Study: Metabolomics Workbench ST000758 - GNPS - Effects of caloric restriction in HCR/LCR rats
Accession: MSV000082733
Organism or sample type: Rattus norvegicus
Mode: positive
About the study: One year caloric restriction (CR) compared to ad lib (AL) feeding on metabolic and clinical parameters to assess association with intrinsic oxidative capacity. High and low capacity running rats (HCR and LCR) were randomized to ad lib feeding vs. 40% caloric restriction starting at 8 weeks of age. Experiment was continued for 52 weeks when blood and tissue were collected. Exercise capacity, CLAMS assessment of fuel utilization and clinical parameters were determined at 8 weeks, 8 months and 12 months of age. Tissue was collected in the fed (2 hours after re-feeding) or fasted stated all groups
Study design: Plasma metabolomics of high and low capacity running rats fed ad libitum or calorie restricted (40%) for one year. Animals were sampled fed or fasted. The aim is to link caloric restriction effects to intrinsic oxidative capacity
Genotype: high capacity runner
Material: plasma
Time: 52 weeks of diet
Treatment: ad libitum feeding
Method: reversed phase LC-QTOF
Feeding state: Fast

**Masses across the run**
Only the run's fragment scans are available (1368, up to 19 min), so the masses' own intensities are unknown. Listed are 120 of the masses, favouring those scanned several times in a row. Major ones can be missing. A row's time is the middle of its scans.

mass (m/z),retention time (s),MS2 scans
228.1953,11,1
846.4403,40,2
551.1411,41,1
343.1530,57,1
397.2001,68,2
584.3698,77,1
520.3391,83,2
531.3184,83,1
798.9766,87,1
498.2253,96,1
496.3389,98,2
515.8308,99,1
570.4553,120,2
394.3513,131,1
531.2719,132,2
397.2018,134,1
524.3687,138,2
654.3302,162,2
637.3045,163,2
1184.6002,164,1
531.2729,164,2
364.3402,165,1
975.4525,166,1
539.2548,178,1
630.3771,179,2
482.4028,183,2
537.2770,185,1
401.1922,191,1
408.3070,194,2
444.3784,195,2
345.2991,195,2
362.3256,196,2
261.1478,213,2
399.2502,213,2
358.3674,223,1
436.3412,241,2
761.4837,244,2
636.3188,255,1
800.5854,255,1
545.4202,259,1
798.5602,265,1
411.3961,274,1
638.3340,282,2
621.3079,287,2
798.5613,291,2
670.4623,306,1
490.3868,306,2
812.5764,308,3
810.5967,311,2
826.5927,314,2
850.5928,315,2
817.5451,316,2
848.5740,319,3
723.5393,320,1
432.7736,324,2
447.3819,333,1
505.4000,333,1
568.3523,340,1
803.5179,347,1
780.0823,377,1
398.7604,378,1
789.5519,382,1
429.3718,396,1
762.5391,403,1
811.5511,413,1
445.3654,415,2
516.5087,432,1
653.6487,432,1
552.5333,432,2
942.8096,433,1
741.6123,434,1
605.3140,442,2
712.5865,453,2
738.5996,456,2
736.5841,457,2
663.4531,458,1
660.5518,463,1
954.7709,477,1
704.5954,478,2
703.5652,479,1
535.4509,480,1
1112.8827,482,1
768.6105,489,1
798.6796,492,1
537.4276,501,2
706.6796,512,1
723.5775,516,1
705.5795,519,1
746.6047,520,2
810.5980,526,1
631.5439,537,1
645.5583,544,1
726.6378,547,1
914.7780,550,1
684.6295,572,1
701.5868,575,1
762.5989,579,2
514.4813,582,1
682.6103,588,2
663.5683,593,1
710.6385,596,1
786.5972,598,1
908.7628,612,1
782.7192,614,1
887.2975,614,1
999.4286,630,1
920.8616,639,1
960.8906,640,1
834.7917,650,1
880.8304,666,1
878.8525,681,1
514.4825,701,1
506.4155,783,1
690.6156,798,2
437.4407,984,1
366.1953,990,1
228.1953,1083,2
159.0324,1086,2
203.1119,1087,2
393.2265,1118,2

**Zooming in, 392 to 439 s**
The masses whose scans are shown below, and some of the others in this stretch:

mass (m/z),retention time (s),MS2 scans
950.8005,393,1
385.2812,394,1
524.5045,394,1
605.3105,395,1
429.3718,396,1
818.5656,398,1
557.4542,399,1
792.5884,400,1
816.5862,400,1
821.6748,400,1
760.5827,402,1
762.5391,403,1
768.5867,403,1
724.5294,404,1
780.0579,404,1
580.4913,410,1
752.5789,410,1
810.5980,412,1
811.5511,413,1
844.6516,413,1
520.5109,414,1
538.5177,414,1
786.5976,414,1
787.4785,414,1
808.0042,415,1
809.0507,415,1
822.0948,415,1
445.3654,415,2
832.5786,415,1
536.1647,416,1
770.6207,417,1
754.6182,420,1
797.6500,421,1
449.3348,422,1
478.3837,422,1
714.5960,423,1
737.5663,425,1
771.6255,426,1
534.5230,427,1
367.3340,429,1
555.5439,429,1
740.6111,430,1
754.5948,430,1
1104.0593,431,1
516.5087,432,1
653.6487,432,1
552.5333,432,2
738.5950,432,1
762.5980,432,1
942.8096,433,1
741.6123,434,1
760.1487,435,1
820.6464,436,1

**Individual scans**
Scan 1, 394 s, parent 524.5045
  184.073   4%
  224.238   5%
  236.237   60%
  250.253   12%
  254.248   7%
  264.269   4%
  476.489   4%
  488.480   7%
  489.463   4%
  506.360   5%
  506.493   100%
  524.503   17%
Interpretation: Probably Cer 33:1;O2, C33H65NO3, as [M+H]+.
Annotated peaks: 224.238 = C15H30N+; 236.237 = C16H30N+; 250.253 = C17H32N+; 254.248 = C16H32NO+; 264.269 = C18H34N+; 506.493 = C33H64NO2+ (loss of H2O); 524.503 = C33H66NO3+ precursor

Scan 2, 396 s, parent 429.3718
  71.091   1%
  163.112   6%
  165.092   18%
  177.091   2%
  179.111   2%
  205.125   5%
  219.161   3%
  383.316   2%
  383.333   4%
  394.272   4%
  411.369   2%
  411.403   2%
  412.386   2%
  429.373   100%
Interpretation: The ion is C29H49O2+. A better scan would help confirm this.
Annotated peaks: 163.112 = C11H15O+; 165.092 = C10H13O2+; 177.091 = C11H13O2+; 383.333 = C27H43O+ (loss of C2H6O); 429.373 = C29H49O2+ precursor

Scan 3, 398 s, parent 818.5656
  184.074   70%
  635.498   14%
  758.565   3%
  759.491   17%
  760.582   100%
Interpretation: Ion formula probably C47H81NO8P+.
Annotated peaks: 184.074 = C5H15NO4P+

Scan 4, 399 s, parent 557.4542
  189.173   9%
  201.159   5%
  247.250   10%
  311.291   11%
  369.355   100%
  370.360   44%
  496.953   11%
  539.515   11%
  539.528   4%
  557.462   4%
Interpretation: Ion formula probably C36H61O4+. A better scan would help confirm this.
Annotated peaks: 369.355 = C27H45+ (loss of C9H16O4); 557.462 = C36H61O4+ precursor

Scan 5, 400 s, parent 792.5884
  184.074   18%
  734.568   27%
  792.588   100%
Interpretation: ether phosphatidylcholine; PC O-38:6; C46H82NO7P; [M+H]+.
Annotated peaks: 184.074 = C5H15NO4P+; 734.568 = C44H79O6P+•; 792.588 = C46H83NO7P+ precursor

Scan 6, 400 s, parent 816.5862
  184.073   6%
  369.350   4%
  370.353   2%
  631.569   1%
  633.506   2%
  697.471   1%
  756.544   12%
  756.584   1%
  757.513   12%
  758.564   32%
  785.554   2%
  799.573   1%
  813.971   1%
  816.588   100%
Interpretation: Ion C46H84NNaO7P+, likely [M+Na]+ of C46H84NO7P; structure open. Class: Glycerophospholipids. A better scan would help confirm this.
Annotated peaks: 756.544 = C44H78NaO6P+•; 757.513 = C43H75NaO7P+ (loss of C3H9N); 816.588 = C46H84NNaO7P+ precursor

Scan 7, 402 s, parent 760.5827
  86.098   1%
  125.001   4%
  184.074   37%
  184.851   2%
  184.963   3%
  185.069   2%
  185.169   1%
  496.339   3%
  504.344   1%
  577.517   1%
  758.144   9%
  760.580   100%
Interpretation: Level 3: PC 34:1 | C42H82NO8P | [M+H]+.
Annotated peaks: 125.001 = C2H6O4P+; 184.074 = C5H15NO4P+; 496.339 = C24H51NO7P+; 760.580 = C42H83NO8P+ precursor

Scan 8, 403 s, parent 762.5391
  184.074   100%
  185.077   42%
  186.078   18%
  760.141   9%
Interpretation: Lipid: PC O-36:7 (C44H76NO7P, [M+H]+).
Annotated peaks: 184.074 = C5H15NO4P+

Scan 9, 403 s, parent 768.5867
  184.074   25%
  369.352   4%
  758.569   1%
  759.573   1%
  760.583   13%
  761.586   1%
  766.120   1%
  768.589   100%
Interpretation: Level 3: PC O-36:4 | C44H82NO7P | [M+H]+.
Annotated peaks: 184.074 = C5H15NO4P+; 369.352 = C27H45+; 768.589 = C44H83NO7P+ precursor

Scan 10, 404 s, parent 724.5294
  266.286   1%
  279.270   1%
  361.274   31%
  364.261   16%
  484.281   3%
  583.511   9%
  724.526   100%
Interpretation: A weak lead: PE O-36:5, C41H74NO7P, [M+H]+.
Annotated peaks: 361.274 = C23H37O3+; 364.261 = C18H39NO4P+; 484.281 = C25H43NO6P+; 583.511 = C39H67O3+ (loss of C2H8NO4P); 724.526 = C41H75NO7P+ precursor

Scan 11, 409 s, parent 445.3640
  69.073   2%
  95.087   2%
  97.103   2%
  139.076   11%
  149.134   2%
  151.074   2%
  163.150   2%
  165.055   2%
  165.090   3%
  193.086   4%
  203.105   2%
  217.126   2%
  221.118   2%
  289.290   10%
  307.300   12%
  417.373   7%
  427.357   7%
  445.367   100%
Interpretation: The ion is C29H49O3+.
Annotated peaks: 95.087 = C7H11+; 139.076 = C8H11O2+; 165.055 = C9H9O3+; 193.086 = C11H13O3+; 221.118 = C13H17O3+; 289.290 = C21H37+ (loss of C8H12O3); 307.300 = C21H39O+ (loss of C8H10O2); 417.373 = C28H49O2+ (loss of CO); 427.357 = C29H47O2+ (loss of H2O); 445.367 = C29H49O3+ precursor

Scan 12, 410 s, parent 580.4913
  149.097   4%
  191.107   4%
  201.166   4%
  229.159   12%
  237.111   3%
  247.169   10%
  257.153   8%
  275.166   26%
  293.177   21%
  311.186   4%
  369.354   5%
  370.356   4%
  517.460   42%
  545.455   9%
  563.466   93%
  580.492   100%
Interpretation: Ion C35H66NO5+, likely [M+NH4]+ of C35H62O5; structure open.
Annotated peaks: 149.097 = C10H13O+; 191.107 = C12H15O2+; 229.159 = C16H21O+; 247.169 = C16H23O2+; 257.153 = C17H21O2+; 275.166 = C17H23O3+; 293.177 = C17H25O4+; 311.186 = C17H27O5+; 517.460 = C34H61O3+ (loss of CH5NO2); 545.455 = C35H61O4+ (loss of H2O + NH3); 563.466 = C35H63O5+ (loss of NH3); 580.492 = C35H66NO5+ precursor

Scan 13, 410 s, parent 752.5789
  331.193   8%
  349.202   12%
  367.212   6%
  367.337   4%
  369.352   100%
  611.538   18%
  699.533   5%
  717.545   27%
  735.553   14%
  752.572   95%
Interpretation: Ranked ion formulas (unconfirmed): C47H78NO6+, score 0.58; C42H78N3O8+, score 0.30. If right, neutral C47H74O6, [M+NH4]+. Under C47H78NO6+: assigned product ions: 735.553 C47H75O6+, 717.545 C47H73O5+, 699.533 C47H71O4+, 611.538 C41H71O3+, 369.352 C27H45+, 367.337 C27H43+, 367.212 C20H31O6+, 349.202 C20H29O5+, 331.193 C20H27O4+. Mass differences fit NH3 to 735.553, H2O + NH3 to 717.545.

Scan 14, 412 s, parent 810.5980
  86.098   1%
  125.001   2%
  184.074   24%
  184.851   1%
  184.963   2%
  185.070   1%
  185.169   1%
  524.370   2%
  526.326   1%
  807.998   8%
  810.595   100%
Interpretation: PC 38:4, C46H84NO8P, [M+H]+; phosphatidylcholine by its class-specific fragments.
Annotated peaks: 125.001 = C2H6O4P+; 184.074 = C5H15NO4P+; 524.370 = C26H55NO7P+; 810.595 = C46H85NO8P+ precursor

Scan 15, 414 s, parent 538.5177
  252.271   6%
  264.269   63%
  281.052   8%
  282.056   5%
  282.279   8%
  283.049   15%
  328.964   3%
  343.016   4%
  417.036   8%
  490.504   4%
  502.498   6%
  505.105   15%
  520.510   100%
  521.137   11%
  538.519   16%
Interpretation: Cer 18:1;O2/16:0, C34H67NO3, [M+H]+; ceramide by its class-specific fragments. Double-bond positions are not determined.
Annotated peaks: 252.271 = C17H34N+; 264.269 = C18H34N+; 282.279 = C18H36NO+; 502.498 = C34H64NO+ (loss of 2 H2O); 520.510 = C34H66NO2+ (loss of H2O); 538.519 = C34H68NO3+ precursor

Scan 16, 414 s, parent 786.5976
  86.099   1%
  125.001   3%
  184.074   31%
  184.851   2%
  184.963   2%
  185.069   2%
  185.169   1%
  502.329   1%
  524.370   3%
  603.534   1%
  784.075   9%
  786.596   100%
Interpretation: phosphatidylcholine; PC 36:2; C44H84NO8P; [M+H]+.
Annotated peaks: 125.001 = C2H6O4P+; 184.074 = C5H15NO4P+; 524.370 = C26H55NO7P+; 786.596 = C44H85NO8P+ precursor

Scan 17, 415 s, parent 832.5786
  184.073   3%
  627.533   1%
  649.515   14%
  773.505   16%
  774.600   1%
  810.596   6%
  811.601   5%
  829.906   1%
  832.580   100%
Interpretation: Elutes with scan 14, and the two masses fit one molecule, C46H84NO8P, as [M+H]+ there and [M+Na]+ here. The ion is then C46H84NNaO8P+.

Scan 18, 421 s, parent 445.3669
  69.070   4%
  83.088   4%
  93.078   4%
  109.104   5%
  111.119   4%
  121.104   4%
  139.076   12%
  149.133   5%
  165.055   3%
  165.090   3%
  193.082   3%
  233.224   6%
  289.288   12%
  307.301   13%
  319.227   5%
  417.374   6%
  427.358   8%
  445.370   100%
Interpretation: The ion is C29H49O3+.
Annotated peaks: 69.070 = C5H9+; 139.076 = C8H11O2+; 149.133 = C11H17+; 165.055 = C9H9O3+; 289.288 = C21H37+ (loss of C8H12O3); 307.301 = C21H39O+ (loss of C8H10O2); 319.227 = C20H31O3+ (loss of C9H18); 417.374 = C28H49O2+ (loss of CO); 427.358 = C29H47O2+ (loss of H2O); 445.370 = C29H49O3+ precursor

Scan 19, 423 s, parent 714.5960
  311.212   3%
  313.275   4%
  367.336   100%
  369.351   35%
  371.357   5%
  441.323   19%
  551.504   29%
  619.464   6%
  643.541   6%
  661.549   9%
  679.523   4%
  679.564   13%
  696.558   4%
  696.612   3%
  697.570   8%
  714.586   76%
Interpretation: Ranked ion formulas (unconfirmed): C40H80N3O7+, score 0.65. If right, neutral C40H76N2O7, [M+NH4]+. Under C40H80N3O7+: fragments: 697.570 C40H77N2O7+, 679.564 C40H75N2O6+, 661.549 C40H73N2O5+, 643.541 C40H71N2O4+, 551.504 C35H67O4+, 441.323 C25H45O6+, 367.336 C27H43+, 313.275 C19H37O3+. Mass differences fit H2O + NH3 to 679.564.

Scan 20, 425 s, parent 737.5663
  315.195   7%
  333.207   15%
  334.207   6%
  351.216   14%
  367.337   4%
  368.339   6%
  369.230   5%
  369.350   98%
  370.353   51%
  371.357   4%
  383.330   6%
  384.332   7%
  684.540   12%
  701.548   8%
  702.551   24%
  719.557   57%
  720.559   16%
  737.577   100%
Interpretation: Ion C47H77O6+, likely [M+H]+ of C47H76O6; structure open.

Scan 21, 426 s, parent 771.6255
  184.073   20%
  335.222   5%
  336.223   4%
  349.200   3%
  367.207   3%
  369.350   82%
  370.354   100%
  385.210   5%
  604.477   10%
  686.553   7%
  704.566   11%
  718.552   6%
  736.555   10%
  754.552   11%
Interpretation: Ion formula probably C47H83N2O6+. Another ion of the same compound would help confirm this.
Annotated peaks: 335.222 = C20H31O4+; 686.553 = C46H72NO3+; 704.566 = C46H74NO4+

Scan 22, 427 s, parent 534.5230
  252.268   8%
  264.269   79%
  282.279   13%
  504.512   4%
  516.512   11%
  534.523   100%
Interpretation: The ion is C35H68NO2+.
Annotated peaks: 252.268 = C17H34N+; 264.269 = C18H34N+; 282.279 = C18H36NO+; 504.512 = C34H66NO+ (loss of CH2O); 516.512 = C35H66NO+ (loss of H2O); 534.523 = C35H68NO2+ precursor

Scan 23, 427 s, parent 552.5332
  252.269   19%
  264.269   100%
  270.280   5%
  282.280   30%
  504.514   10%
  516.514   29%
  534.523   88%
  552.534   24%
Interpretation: ceramide; Cer 18:1;O2/17:0; C35H69NO3; [M+H]+.
Annotated peaks: 252.269 = C17H34N+; 264.269 = C18H34N+; 270.280 = C17H36NO+; 282.280 = C18H36NO+; 504.514 = C34H66NO+ (loss of CH4O2); 516.514 = C35H66NO+ (loss of 2 H2O); 534.523 = C35H68NO2+ (loss of H2O); 552.534 = C35H70NO3+ precursor

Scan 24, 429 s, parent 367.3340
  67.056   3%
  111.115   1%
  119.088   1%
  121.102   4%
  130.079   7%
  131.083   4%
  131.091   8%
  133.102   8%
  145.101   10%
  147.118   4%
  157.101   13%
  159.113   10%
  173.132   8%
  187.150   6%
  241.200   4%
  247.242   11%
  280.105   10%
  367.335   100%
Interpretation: Ion formula probably C27H43+. May be an in-source fragment.
Annotated peaks: 121.102 = C9H13+; 130.079 = C10H10+•; 133.102 = C10H13+; 145.101 = C11H13+; 147.118 = C11H15+; 157.101 = C12H13+; 173.132 = C13H17+ (loss of C14H26); 247.242 = C18H31+ (loss of C9H12); 367.335 = C27H43+ precursor

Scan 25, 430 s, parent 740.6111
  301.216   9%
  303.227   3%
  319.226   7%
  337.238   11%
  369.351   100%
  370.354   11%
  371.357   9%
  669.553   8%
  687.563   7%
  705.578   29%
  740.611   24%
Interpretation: Ion C47H82NO5+, likely [M+NH4]+ of C47H78O5; structure open.
Annotated peaks: 301.216 = C20H29O2+; 319.226 = C20H31O3+; 337.238 = C20H33O4+; 369.351 = C27H45+

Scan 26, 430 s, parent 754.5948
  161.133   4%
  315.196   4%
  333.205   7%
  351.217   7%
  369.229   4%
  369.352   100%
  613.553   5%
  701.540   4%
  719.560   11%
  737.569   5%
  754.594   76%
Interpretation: Appears at about the same time as scan 20, and together they fit one molecule, C47H76O6, as [M+H]+ there and [M+NH4]+ here. So this ion is probably C47H80NO6+.
Ranked candidates for C47H76O6 [M+NH4]+: CCCCCC(C=CC1C2CC(OO2)C1CC=CCCCC(=O)OC1CCC2(C)C(=CCC3C2CCC2(C)C(C(C)CCCC(C)C)CCC32)C1)OO, p=9%; CCCCCC(O)C=CC1C(=O)CC(O)C1CC(=O)CCCCC(=O)OC1CCC2(C)C(=CCC3C2CCC2(C)C(C(C)CCCC(C)C)CCC32)C1 (in silico), p=8%; CCCCCC=CCC(C=CC1C2CC(OO2)C1CCCC(=O)OC1CCC2(C)C(=CCC3C2CCC2(C)C(C(C)CCCC(C)C)CCC32)C1)OO, p=6%; CCCCCC=CC=CC1CC(C(CC=CCCCC(=O)OC2CCC3(C)C(=CCC4C3CCC3(C)C(C(C)CCCC(C)C)CCC43)C2)OO)OO1, p=4%; not listed, p=73%
Annotated peaks: 333.205 = C20H29O4+; 351.217 = C20H31O5+; 369.352 = C27H45+; 613.553 = C41H73O3+ (loss of C6H7NO3); 719.560 = C47H75O5+ (loss of H2O + NH3); 737.569 = C47H77O6+ (loss of NH3); 754.594 = C47H80NO6+ precursor

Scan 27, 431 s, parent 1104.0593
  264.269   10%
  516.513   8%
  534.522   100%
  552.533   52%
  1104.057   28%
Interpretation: Appears at about the same time as scan 23, and together they fit one molecule, C35H69NO3, as [M+H]+ there and [2M+H]+ here. So this ion is probably C70H139N2O6+.

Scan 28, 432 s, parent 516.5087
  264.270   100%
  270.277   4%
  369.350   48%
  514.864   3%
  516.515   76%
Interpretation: Comes out with scan 23, and together they fit one molecule, C35H69NO3, as [M+H]+ there and [M+H-2H2O]+ here. The ion is then C35H66NO+.
Annotated peaks: 264.270 = C18H34N+; 516.515 = C35H66NO+ precursor

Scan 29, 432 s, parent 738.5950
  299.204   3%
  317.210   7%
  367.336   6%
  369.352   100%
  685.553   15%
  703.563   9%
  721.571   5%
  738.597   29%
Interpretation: [M+NH4]+ of C47H76O5; a weak lead is CCCCCC(O)C=CC1C(O)CC(=O)C1CC=CCCCC(=O)OC1CCC2(C)C(=CCC3C2CCC2(C)C(C(C)CCCC(C)C)CCC32)C1 or something close to it.
Ranked candidates for C47H76O5 [M+NH4]+: CCCCCC(O)C=CC1C(O)CC(=O)C1CC=CCCCC(=O)OC1CCC2(C)C(=CCC3C2CCC2(C)C(C(C)CCCC(C)C)CCC32)C1, p=30%; not listed, p=70%
Annotated peaks: 317.210 = C20H29O3+; 367.336 = C27H43+; 369.352 = C27H45+; 685.553 = C47H73O3+ (loss of 2 H2O + NH3); 703.563 = C47H75O4+ (loss of H2O + NH3); 738.597 = C47H80NO5+ precursor

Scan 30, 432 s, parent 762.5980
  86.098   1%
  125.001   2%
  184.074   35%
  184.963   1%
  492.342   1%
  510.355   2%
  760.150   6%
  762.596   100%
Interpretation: phosphatidylcholine; PC 34:0; C42H84NO8P; [M+H]+.
Annotated peaks: 125.001 = C2H6O4P+; 184.074 = C5H15NO4P+; 510.355 = C25H53NO7P+; 762.596 = C42H85NO8P+ precursor

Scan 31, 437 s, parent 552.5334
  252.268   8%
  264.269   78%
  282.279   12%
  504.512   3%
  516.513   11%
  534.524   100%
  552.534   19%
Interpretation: Fragments are those of a ceramide. Mass fits Cer 18:1;O2/17:0, C35H69NO3, as [M+H]+. Double-bond positions are not determined.
Annotated peaks: 252.268 = C17H34N+; 264.269 = C18H34N+; 282.279 = C18H36NO+; 516.513 = C35H66NO+ (loss of 2 H2O); 534.524 = C35H68NO2+ (loss of H2O); 552.534 = C35H70NO3+ precursor

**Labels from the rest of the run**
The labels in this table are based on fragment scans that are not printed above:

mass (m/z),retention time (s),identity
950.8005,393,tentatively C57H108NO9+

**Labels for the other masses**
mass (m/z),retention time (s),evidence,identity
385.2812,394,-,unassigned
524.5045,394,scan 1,"likely Cer 33:1;O2, C33H65NO3 [M+H]+"
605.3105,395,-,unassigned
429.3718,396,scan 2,probably C29H49O2+
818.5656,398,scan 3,tentatively C47H81NO8P+
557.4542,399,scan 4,tentatively C36H61O4+
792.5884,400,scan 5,"PC O-38:6, C46H82NO7P [M+H]+"
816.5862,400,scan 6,probably C46H84NO7P [M+Na]+
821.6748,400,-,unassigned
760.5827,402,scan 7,"PC 34:1, C42H82NO8P [M+H]+"
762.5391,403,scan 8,"PC O-36:7, C44H76NO7P [M+H]+"
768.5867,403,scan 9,"PC O-36:4, C44H82NO7P [M+H]+"
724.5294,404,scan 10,"tentatively PE O-36:5, C41H74NO7P [M+H]+"
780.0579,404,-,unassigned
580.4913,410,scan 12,probably C35H62O5 [M+NH4]+
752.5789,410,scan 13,unassigned
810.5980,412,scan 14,"PC 38:4, C46H84NO8P [M+H]+"
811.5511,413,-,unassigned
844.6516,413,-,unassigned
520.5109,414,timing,probably [M+H-H2O]+ of the molecule that gives 538.5177 (Cer 18:1;O2/16:0)
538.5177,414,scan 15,"Cer 18:1;O2/16:0, C34H67NO3 [M+H]+"
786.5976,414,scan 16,"PC 36:2, C44H84NO8P [M+H]+"
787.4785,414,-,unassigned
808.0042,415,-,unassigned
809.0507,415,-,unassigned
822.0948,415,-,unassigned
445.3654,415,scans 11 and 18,C29H49O3+
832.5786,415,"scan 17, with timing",probably [M+Na]+ of the molecule that gives 810.5980 (PC 38:4)
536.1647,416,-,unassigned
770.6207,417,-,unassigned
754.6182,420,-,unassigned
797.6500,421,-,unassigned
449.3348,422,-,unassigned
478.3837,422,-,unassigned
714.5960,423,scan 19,unassigned
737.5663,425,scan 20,probably C47H76O6 [M+H]+
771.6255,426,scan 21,tentatively C47H83N2O6+
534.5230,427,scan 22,C35H68NO2+
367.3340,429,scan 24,tentatively C27H43+
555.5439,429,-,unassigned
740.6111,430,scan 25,probably C47H78O5 [M+NH4]+
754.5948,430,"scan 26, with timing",probably [M+NH4]+ of the molecule that gives 737.5663 (C47H76O6)
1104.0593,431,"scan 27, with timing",probably [2M+H]+ of the molecule that gives 552.5333 (Cer 18:1;O2/17:0)
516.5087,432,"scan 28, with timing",probably [M+H-2H2O]+ of the molecule that gives 552.5333 (Cer 18:1;O2/17:0)
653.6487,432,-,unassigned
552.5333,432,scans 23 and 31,"Cer 18:1;O2/17:0, C35H69NO3 [M+H]+"
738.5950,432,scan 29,"tentatively CCCCCC(O)C=CC1C(O)CC(=O)C1CC=CCCCC(=O)OC1CCC2(C)C(=CCC3C2CCC2(C)C(C(C)CCCC(C)C)CCC32)C1 or an isomer, C47H76O5 [M+NH4]+"
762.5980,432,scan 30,"PC 34:0, C42H84NO8P [M+H]+"
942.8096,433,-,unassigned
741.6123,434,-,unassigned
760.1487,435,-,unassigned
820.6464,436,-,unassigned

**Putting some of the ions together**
- At 412 s, 2 masses probably come from one molecule, PC 38:4 (C46H84NO8P): 810.5980 [M+H]+ and 832.5786 [M+Na]+.
- At 414 s, 2 masses probably come from one molecule, Cer 18:1;O2/16:0 (C34H67NO3): 538.5177 [M+H]+ and 520.5109 [M+H-H2O]+.
- At 425 s, 2 masses probably come from one molecule, C47H76O6: 737.5663 [M+H]+ and 754.5948 [M+NH4]+.
- At 432 s, 3 masses probably come from one molecule, Cer 18:1;O2/17:0 (C35H69NO3): 552.5333 [M+H]+, 516.5087 [M+H-2H2O]+ and 1104.0593 [2M+H]+.